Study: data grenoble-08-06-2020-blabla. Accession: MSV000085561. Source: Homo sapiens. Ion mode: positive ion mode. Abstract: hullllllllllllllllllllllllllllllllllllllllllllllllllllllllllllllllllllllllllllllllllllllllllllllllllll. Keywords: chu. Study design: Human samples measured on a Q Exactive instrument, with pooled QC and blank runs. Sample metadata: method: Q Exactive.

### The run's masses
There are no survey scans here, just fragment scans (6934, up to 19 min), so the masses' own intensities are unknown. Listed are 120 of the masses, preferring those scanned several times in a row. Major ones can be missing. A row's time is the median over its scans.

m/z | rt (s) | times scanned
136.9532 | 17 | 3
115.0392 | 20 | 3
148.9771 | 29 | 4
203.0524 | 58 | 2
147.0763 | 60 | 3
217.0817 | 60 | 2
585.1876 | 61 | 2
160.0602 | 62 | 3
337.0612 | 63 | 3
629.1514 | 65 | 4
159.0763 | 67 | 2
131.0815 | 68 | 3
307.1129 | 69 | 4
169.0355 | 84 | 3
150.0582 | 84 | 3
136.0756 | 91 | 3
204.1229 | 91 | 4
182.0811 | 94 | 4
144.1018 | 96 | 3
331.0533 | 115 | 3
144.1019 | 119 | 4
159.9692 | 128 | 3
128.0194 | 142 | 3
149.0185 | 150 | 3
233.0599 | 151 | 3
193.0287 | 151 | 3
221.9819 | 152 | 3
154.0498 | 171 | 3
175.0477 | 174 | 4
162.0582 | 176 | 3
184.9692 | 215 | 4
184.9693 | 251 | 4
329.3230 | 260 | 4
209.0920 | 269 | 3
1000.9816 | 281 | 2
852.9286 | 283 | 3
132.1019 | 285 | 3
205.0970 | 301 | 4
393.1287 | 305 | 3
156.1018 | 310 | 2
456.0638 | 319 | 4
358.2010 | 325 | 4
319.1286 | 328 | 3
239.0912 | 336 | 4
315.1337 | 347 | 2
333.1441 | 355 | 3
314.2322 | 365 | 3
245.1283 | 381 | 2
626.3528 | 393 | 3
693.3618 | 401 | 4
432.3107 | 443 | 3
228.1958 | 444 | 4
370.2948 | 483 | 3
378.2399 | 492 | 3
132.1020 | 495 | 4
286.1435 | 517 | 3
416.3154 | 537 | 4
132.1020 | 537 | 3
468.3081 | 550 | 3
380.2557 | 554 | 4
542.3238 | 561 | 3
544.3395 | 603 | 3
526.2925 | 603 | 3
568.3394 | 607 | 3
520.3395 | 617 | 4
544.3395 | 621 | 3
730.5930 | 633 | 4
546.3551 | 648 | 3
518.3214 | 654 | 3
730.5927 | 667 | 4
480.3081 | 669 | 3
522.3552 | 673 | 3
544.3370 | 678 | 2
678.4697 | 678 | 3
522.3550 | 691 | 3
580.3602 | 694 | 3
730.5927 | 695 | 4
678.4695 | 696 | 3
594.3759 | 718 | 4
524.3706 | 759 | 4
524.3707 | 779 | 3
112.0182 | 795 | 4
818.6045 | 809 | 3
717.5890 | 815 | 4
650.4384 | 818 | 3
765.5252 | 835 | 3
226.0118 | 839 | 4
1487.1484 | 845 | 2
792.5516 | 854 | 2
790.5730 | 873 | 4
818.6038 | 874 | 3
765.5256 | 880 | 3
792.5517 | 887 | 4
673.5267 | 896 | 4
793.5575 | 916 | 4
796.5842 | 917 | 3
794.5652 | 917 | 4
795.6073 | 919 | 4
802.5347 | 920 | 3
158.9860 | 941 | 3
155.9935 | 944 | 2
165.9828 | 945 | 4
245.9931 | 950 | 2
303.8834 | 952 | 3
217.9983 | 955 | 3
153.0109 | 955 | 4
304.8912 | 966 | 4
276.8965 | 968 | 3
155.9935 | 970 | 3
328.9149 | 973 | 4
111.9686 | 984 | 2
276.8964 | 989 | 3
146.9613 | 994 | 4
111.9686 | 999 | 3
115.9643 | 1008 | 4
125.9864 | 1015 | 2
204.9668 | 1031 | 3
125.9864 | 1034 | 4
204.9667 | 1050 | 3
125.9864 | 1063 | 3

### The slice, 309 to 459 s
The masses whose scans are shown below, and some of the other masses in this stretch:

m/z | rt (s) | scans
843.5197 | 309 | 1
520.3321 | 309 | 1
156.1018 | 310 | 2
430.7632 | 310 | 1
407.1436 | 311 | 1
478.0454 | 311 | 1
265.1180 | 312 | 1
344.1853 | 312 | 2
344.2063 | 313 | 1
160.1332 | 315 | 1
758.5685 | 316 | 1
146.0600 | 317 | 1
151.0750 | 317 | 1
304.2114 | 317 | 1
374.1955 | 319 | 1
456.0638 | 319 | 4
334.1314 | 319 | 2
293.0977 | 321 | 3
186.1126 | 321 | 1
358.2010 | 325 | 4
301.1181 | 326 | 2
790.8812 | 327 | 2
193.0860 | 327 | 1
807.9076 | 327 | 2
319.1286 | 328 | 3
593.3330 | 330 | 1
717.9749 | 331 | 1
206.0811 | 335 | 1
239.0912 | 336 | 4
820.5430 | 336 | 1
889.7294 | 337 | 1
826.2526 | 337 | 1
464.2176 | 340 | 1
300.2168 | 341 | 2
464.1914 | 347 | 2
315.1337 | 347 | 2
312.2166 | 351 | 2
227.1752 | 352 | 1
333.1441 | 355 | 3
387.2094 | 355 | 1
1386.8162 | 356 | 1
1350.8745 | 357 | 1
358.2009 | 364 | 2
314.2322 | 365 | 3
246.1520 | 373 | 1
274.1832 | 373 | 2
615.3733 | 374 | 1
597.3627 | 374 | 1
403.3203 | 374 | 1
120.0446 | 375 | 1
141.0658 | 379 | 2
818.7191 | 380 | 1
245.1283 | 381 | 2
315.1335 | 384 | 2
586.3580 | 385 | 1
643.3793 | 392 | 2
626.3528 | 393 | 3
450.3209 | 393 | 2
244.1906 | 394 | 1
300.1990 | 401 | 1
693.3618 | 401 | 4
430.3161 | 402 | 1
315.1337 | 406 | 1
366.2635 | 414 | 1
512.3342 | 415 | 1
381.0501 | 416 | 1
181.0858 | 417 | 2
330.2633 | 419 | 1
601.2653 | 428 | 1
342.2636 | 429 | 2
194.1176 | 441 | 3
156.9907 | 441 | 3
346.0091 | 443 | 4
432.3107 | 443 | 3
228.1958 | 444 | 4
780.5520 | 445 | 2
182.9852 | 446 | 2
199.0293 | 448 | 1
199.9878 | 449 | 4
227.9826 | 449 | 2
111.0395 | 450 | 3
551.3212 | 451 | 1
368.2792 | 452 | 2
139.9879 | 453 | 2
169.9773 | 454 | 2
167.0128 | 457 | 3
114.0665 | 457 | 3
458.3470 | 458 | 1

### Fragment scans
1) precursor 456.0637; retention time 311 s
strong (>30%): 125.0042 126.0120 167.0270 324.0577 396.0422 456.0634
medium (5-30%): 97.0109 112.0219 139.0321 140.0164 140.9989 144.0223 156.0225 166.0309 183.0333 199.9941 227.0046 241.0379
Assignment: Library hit: cefotaxime; C16H17N5O7S2; [M+H]+; CON=C(C(=O)NC1C(=O)N2C(C(=O)O)=C(COC(C)=O)CSC12)c1csc(N)n1.
Annotated peaks: m/z 97.0109 C5H5S+ | m/z 112.0219 C5H6NS+ | m/z 125.0042 C4H3N3S+• | m/z 126.0120 C4H4N3S+ | m/z 139.0321 C6H7N2S+ | m/z 140.0164 C6H6NOS+ | m/z 140.9989 C4H3N3OS+• | m/z 144.0223 C4H6N3OS+ | m/z 156.0225 C5H6N3OS+ from *C(=NOC)c1csc(N)n1 | m/z 167.0270 C7H7N2OS+ | m/z 241.0379 C7H13O7S+ | m/z 456.0634 precursor

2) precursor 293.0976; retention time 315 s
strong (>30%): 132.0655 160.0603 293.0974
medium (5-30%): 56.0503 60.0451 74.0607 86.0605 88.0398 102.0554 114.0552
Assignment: [M+H]+, C10H16N2O8, O=C(O)CN(CCN(CC(=O)O)CC(=O)O)CC(=O)O, EDTA [level 2]. Compound class: Carboxylic acids and derivatives.
Annotated peaks: m/z 56.0503 C3H6N+ | m/z 60.0451 C2H6NO+ | m/z 74.0607 C3H8NO+ | m/z 86.0605 C4H8NO+ | m/z 88.0398 C3H6NO2+ | m/z 102.0554 C4H8NO2+ | m/z 114.0552 C5H8NO2+ | m/z 132.0655 C5H10NO3+ | m/z 160.0603 C6H10NO4+ from *CCN(CC(=O)O)CC(=O)O | m/z 293.0974 precursor

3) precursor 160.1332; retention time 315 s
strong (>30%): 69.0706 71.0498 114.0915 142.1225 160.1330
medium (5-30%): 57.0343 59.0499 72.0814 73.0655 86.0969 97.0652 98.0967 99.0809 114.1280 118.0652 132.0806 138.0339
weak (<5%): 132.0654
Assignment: Ion formula C8H18NO2+; adduct and structure open.
Annotated peaks: m/z 57.0343 C3H5O+ | m/z 59.0499 C3H7O+ | m/z 69.0706 C5H9+ | m/z 71.0498 C4H7O+ | m/z 72.0814 C4H10N+ | m/z 73.0655 C4H9O+ | m/z 86.0969 C5H12N+ | m/z 97.0652 C6H9O+ | m/z 98.0967 C6H12N+ | m/z 99.0809 C6H11O+ | m/z 114.0915 C6H12NO+ | m/z 114.1280 C7H16N+ | m/z 142.1225 C8H16NO+ | m/z 160.1330 precursor

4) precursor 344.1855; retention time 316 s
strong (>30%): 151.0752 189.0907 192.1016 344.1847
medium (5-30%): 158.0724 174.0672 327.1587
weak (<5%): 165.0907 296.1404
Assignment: Ion formula C20H26NO4+; adduct and structure open. Likely class: Isoquinolines and derivatives.
Annotated peaks: m/z 151.0752 C9H11O2+ | m/z 165.0907 C10H13O2+ | m/z 174.0672 C11H10O2+• | m/z 189.0907 C12H13O2+ | m/z 192.1016 C11H14NO2+ | m/z 344.1847 precursor

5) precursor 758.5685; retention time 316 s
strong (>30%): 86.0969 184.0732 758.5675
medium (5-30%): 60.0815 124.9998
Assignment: [M+H]+ of PC 34:2, C42H80NO8P (rule-based lipid annotation).
Annotated peaks: m/z 60.0815 C3H10N+ | m/z 86.0969 C5H12N+ | m/z 124.9998 C2H6O4P+ | m/z 184.0732 C5H15NO4P+ | m/z 758.5675 precursor

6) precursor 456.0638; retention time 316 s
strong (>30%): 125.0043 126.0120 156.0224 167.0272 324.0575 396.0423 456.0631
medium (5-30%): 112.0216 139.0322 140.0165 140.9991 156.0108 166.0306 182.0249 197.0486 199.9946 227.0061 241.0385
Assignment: C16H17N5O7S2, seen as [M+H]+. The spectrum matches cefotaxime, C1(NC(=O)C(=NOC)c2csc(N)n2)C(=O)N2C(C(=O)O)=C(COC(C)=O)CSC12 (MSI level 2).
Annotated peaks: m/z 112.0216 C5H6NS+ | m/z 125.0043 C4H3N3S+• | m/z 126.0120 C4H4N3S+ | m/z 139.0322 C6H7N2S+ | m/z 140.0165 C6H6NOS+ | m/z 140.9991 C4H3N3OS+• | m/z 156.0108 C4H4N4OS+• | m/z 156.0224 C5H6N3OS+ from *C(=NOC)c1csc(N)n1 | m/z 167.0272 C7H7N2OS+ | m/z 241.0385 C7H13O7S+ | m/z 456.0631 precursor

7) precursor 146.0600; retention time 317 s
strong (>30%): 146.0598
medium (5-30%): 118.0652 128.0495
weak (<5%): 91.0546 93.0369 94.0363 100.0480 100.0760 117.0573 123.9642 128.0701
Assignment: Ion formula C9H8NO+; adduct and structure open.
Annotated peaks: m/z 91.0546 C7H7+ | m/z 118.0652 C8H8N+ | m/z 128.0495 C9H6N+ | m/z 146.0598 precursor

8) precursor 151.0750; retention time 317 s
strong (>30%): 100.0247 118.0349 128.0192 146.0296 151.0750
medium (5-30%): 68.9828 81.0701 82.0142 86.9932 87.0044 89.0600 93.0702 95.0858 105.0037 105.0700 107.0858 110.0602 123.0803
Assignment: Ion formula probably C9H11O2+. Some main peaks are unassigned, so the spectrum may be mixed.

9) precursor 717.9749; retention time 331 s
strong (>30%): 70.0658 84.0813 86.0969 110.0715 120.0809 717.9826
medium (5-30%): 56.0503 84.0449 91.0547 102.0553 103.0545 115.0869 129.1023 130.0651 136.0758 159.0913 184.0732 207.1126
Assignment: Fragments with one fitting formula: 136.0758 C8H10NO+, 130.0651 C9H8N+, 129.1023 C6H13N2O+, 120.0809 C8H10N+, 115.0869 C5H11N2O+, 110.0715 C5H8N3+, 103.0545 C8H7+, 102.0553 C4H8NO2+, 91.0547 C7H7+, 86.0969 C5H12N+, 84.0813 C5H10N+, 84.0449 C4H6NO+, 70.0658 C4H8N+. No confident formula. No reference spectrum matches.

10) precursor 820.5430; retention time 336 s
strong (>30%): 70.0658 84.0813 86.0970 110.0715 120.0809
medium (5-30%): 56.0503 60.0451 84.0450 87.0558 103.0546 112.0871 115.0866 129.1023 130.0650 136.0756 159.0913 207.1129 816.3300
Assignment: Fragments with one fitting formula: 136.0756 C8H10NO+, 130.0650 C9H8N+, 129.1023 C6H13N2O+, 120.0809 C8H10N+, 115.0866 C5H11N2O+, 112.0871 C5H10N3+, 110.0715 C5H8N3+, 103.0546 C8H7+, 87.0558 C3H7N2O+, 86.0970 C5H12N+, 84.0813 C5H10N+, 84.0450 C4H6NO+, 70.0658 C4H8N+, 60.0451 C2H6NO+. No confident formula. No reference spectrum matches.

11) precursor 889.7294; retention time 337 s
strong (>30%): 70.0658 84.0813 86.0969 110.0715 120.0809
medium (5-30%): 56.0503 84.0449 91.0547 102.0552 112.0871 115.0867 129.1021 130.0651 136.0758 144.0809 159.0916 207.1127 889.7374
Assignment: Fragments with one fitting formula: 159.0916 C10H11N2+, 144.0809 C10H10N+, 136.0758 C8H10NO+, 130.0651 C9H8N+, 129.1021 C6H13N2O+, 120.0809 C8H10N+, 115.0867 C5H11N2O+, 112.0871 C5H10N3+, 110.0715 C5H8N3+, 102.0552 C4H8NO2+, 91.0547 C7H7+, 86.0969 C5H12N+, 84.0813 C5H10N+, 84.0449 C4H6NO+, 70.0658 C4H8N+. No confident formula. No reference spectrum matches.

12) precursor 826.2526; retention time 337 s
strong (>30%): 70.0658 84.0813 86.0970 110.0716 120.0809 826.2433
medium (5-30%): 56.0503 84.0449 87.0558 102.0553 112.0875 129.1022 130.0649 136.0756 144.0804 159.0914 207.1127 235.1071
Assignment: Fragments with one fitting formula: 136.0756 C8H10NO+, 129.1022 C6H13N2O+, 120.0809 C8H10N+, 112.0875 C5H10N3+, 110.0716 C5H8N3+, 102.0553 C4H8NO2+, 87.0558 C3H7N2O+, 86.0970 C5H12N+, 84.0813 C5H10N+, 84.0449 C4H6NO+, 70.0658 C4H8N+. No confident formula. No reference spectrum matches.

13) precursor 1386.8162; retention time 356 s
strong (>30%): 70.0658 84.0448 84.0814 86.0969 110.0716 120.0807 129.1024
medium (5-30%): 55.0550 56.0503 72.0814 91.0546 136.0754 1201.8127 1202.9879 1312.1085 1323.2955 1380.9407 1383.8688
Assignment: Fragments with one fitting formula: 129.1024 C6H13N2O+, 120.0807 C8H10N+, 110.0716 C5H8N3+, 91.0546 C7H7+, 86.0969 C5H12N+, 84.0814 C5H10N+, 84.0448 C4H6NO+, 72.0814 C4H10N+, 70.0658 C4H8N+. No confident formula. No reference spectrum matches.

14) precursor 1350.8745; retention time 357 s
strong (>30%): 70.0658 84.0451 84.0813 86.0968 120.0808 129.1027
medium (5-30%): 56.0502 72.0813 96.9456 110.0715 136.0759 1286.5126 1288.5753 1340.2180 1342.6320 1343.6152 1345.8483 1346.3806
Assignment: Fragments with one fitting formula: 136.0759 C8H10NO+, 129.1027 C6H13N2O+, 120.0808 C8H10N+, 110.0715 C5H8N3+, 86.0968 C5H12N+, 84.0813 C5H10N+, 84.0451 C4H6NO+, 72.0813 C4H10N+, 70.0658 C4H8N+, 56.0502 C3H6N+. No confident formula. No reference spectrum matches.

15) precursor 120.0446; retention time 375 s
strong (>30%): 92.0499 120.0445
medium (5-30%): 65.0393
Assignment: [M+H-H2O]+ of C7H7NO2; probably 2-Aminobenzoic acid, Nc1ccccc1C(=O)O or a near isomer.
Chance of each structure for C7H7NO2 [M+H-H2O]+: 2-Aminobenzoic acid, Nc1ccccc1C(=O)O, p=47% | none of these, p=53%
Annotated peaks: m/z 65.0393 C5H5+ | m/z 92.0499 C6H6N+ | m/z 120.0445 precursor

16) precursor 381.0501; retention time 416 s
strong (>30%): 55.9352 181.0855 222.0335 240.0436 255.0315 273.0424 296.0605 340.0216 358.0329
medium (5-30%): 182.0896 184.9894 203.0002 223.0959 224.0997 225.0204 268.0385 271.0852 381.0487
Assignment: Reads as iron adduct ion (FeC15H19NO7+).

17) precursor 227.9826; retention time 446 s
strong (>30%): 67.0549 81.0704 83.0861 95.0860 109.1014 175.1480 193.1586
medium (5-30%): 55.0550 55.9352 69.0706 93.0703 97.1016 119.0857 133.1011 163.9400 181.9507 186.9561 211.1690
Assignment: Reads as iron adduct ion (FeC6H8N2O4+). This scan alone may not settle the call.

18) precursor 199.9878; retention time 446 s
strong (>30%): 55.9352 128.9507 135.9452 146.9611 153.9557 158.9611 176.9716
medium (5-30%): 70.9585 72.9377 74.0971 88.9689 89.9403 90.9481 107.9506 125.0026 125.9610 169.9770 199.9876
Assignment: Reads as inorganic or metal-containing ion.

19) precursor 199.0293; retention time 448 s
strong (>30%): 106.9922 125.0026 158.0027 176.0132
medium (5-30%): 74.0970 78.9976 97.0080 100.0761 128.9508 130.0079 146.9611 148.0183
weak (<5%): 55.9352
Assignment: No confident formula. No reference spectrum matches.

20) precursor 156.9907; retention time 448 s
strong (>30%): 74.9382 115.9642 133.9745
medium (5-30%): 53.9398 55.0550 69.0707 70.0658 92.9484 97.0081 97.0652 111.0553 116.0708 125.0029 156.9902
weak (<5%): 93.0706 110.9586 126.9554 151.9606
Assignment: Reads as inorganic or metal-containing ion.

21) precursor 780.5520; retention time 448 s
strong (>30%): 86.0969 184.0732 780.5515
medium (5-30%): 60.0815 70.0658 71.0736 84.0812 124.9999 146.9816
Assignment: Ion formula probably C42H80NNaO8P+. Likely class: Glycerophospholipids. Another ion of the same compound would help confirm this.
Annotated peaks: m/z 60.0815 C3H10N+ | m/z 70.0658 C4H8N+ | m/z 84.0812 C5H10N+ | m/z 86.0969 C5H12N+ | m/z 146.9816 C2H5NaO4P+ | m/z 780.5515 precursor

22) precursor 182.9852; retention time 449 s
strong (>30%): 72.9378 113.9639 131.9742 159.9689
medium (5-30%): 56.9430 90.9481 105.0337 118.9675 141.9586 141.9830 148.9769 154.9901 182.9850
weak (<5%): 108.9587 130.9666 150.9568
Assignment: Reads as inorganic or metal-containing ion.

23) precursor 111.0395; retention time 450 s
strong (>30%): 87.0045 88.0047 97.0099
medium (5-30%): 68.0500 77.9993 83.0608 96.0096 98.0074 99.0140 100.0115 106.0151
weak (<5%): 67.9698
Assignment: No confident formula. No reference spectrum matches.

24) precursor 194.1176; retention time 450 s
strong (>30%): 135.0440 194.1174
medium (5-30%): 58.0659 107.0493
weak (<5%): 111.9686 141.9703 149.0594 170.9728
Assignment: [M]+ of C11H16NO2; best candidate, uncertain: (4-carboxyphenyl)methyl-trimethylazanium, C[N+](C)(C)Cc1ccc(C(=O)O)cc1.
Chance of each structure for C11H16NO2 [M]+: (4-carboxyphenyl)methyl-trimethylazanium, C[N+](C)(C)Cc1ccc(C(=O)O)cc1, p=56% | (3-carboxyphenyl)methyl-trimethylazanium, C[N+](C)(C)Cc1cccc(C(=O)O)c1, p=6% | none of these, p=38%
Annotated peaks: m/z 58.0659 C3H8N+ | m/z 107.0493 C7H7O+ | m/z 135.0440 C8H7O2+ | m/z 149.0594 C9H9O2+ | m/z 194.1174 precursor

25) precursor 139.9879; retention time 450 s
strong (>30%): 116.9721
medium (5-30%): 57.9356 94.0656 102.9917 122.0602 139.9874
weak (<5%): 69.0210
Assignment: Reads as inorganic or metal-containing ion.

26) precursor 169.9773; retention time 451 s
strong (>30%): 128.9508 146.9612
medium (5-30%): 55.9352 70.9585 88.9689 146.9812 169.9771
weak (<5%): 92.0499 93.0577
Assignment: Reads as inorganic or metal-containing ion.

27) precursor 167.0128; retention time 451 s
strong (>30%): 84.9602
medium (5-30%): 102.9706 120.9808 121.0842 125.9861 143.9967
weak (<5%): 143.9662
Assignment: Reads as inorganic or metal-containing ion.

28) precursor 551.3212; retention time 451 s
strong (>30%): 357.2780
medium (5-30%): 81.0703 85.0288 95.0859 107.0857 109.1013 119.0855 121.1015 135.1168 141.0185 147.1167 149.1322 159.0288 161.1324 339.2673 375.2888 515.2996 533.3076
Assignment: Ion formula C30H47O9+; adduct and structure open.

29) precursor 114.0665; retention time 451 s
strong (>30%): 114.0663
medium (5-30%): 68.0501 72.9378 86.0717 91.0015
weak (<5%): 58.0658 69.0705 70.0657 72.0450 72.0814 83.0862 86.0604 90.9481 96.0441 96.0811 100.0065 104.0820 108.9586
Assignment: Ion formula probably C4H8N3O+. The call may need more than this one scan.

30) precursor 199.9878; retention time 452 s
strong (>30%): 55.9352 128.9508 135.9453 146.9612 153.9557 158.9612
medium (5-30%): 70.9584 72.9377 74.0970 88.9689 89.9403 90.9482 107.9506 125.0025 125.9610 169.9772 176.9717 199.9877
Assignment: Reads as inorganic or metal-containing ion.

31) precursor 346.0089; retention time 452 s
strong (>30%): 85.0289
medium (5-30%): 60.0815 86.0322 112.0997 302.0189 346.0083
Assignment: Reads as iron adduct ion (FeC10H14N2O8+). This scan alone may not settle the call.

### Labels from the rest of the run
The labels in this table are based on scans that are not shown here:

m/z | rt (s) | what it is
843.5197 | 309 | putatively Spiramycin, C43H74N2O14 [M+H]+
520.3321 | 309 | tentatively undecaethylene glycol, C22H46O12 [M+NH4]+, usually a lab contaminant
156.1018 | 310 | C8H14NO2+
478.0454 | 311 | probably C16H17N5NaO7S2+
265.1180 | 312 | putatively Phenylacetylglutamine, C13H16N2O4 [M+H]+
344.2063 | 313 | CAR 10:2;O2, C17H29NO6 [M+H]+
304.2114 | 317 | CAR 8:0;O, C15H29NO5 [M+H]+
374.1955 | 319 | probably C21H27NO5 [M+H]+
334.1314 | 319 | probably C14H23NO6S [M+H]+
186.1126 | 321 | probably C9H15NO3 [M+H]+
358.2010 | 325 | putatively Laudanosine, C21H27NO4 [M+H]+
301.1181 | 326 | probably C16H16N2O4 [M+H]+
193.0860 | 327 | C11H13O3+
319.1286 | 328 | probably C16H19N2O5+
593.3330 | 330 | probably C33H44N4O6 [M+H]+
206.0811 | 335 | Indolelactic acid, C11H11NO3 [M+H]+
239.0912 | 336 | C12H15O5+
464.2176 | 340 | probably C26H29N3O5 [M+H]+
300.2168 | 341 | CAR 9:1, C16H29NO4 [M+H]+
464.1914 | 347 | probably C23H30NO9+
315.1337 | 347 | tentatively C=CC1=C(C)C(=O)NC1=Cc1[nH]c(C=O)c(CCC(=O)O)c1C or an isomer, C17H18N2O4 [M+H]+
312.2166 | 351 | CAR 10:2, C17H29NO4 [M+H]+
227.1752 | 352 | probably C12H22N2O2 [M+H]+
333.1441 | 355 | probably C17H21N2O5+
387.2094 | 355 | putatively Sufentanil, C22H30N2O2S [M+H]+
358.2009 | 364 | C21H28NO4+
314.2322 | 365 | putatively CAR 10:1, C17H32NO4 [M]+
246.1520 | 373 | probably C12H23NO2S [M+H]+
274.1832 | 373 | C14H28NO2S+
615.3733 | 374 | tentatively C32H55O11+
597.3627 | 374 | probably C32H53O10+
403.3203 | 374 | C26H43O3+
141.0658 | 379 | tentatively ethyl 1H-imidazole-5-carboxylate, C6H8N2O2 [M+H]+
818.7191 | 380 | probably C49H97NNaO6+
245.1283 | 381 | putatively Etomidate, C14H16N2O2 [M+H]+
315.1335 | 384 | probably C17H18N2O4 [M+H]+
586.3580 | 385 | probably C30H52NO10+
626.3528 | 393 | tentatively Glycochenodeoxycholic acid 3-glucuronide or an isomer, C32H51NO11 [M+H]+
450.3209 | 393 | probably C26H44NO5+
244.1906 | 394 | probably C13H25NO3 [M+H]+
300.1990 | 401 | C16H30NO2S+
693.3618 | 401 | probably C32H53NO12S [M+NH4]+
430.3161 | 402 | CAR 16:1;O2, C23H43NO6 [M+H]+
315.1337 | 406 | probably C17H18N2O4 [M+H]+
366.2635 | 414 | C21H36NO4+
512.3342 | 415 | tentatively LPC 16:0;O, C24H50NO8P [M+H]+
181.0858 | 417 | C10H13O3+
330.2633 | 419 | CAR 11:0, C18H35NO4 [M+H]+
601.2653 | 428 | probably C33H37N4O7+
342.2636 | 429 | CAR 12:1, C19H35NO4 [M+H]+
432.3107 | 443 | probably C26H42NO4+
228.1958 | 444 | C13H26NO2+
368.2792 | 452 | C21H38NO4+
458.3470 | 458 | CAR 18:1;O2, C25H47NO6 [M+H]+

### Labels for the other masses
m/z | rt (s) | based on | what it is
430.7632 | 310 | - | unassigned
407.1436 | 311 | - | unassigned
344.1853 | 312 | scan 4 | C20H26NO4+
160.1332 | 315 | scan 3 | C8H18NO2+
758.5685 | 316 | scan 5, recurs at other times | PC 34:2, C42H80NO8P [M+H]+ (perhaps background, or a peak's tail)
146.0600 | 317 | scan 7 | C9H8NO+
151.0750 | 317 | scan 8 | tentatively C9H11O2+ (the spectrum may be mixed)
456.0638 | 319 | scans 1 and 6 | putatively cefotaxime, C16H17N5O7S2 [M+H]+
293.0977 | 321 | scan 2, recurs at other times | putatively EDTA, C10H16N2O8 [M+H]+, usually a lab contaminant (perhaps background, or a peak's tail)
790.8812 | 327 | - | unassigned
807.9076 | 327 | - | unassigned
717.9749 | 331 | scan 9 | unassigned
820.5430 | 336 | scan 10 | unassigned
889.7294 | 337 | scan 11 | unassigned
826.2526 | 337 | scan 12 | unassigned
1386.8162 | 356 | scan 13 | unassigned
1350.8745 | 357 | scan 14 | unassigned
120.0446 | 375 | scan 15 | likely 2-Aminobenzoic acid or an isomer, C7H7NO2 [M+H-H2O]+
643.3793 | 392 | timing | probably [M+NH4]+ of the molecule that gives 626.3528 (tentatively Glycochenodeoxycholic acid 3-glucuronide or an isomer)
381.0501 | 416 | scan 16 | probably an iron adduct ion
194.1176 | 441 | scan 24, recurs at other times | tentatively (4-carboxyphenyl)methyl-trimethylazanium, C11H16NO2 [M]+, usually a lab contaminant (perhaps background, or a peak's tail)
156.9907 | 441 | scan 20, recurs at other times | probably an inorganic or metal-containing ion (perhaps background, or a peak's tail)
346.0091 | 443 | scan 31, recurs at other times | probably an iron adduct ion (perhaps background, or a peak's tail)
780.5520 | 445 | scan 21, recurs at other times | tentatively C42H80NNaO8P+ (perhaps background, or a peak's tail)
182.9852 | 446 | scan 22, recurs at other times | probably an inorganic or metal-containing ion (perhaps background, or a peak's tail)
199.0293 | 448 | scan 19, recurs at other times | unassigned (perhaps background, or a peak's tail)
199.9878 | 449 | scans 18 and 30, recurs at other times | probably an inorganic or metal-containing ion (perhaps background, or a peak's tail)
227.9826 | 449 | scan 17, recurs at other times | probably an iron adduct ion (perhaps background, or a peak's tail)
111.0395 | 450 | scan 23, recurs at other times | unassigned (perhaps background, or a peak's tail)
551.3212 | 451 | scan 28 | probably C30H47O9+
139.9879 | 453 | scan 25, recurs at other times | probably an inorganic or metal-containing ion (perhaps background, or a peak's tail)
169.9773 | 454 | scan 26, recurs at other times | probably an inorganic or metal-containing ion (perhaps background, or a peak's tail)
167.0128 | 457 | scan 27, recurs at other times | probably an inorganic or metal-containing ion (perhaps background, or a peak's tail)
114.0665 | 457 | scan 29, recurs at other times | tentatively C4H8N3O+ (perhaps background, or a peak's tail)

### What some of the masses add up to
- At 393 s, 2 masses probably come from one molecule, tentatively Glycochenodeoxycholic acid 3-glucuronide or an isomer (C32H51NO11): 626.3528 [M+H]+ and 643.3793 [M+NH4]+.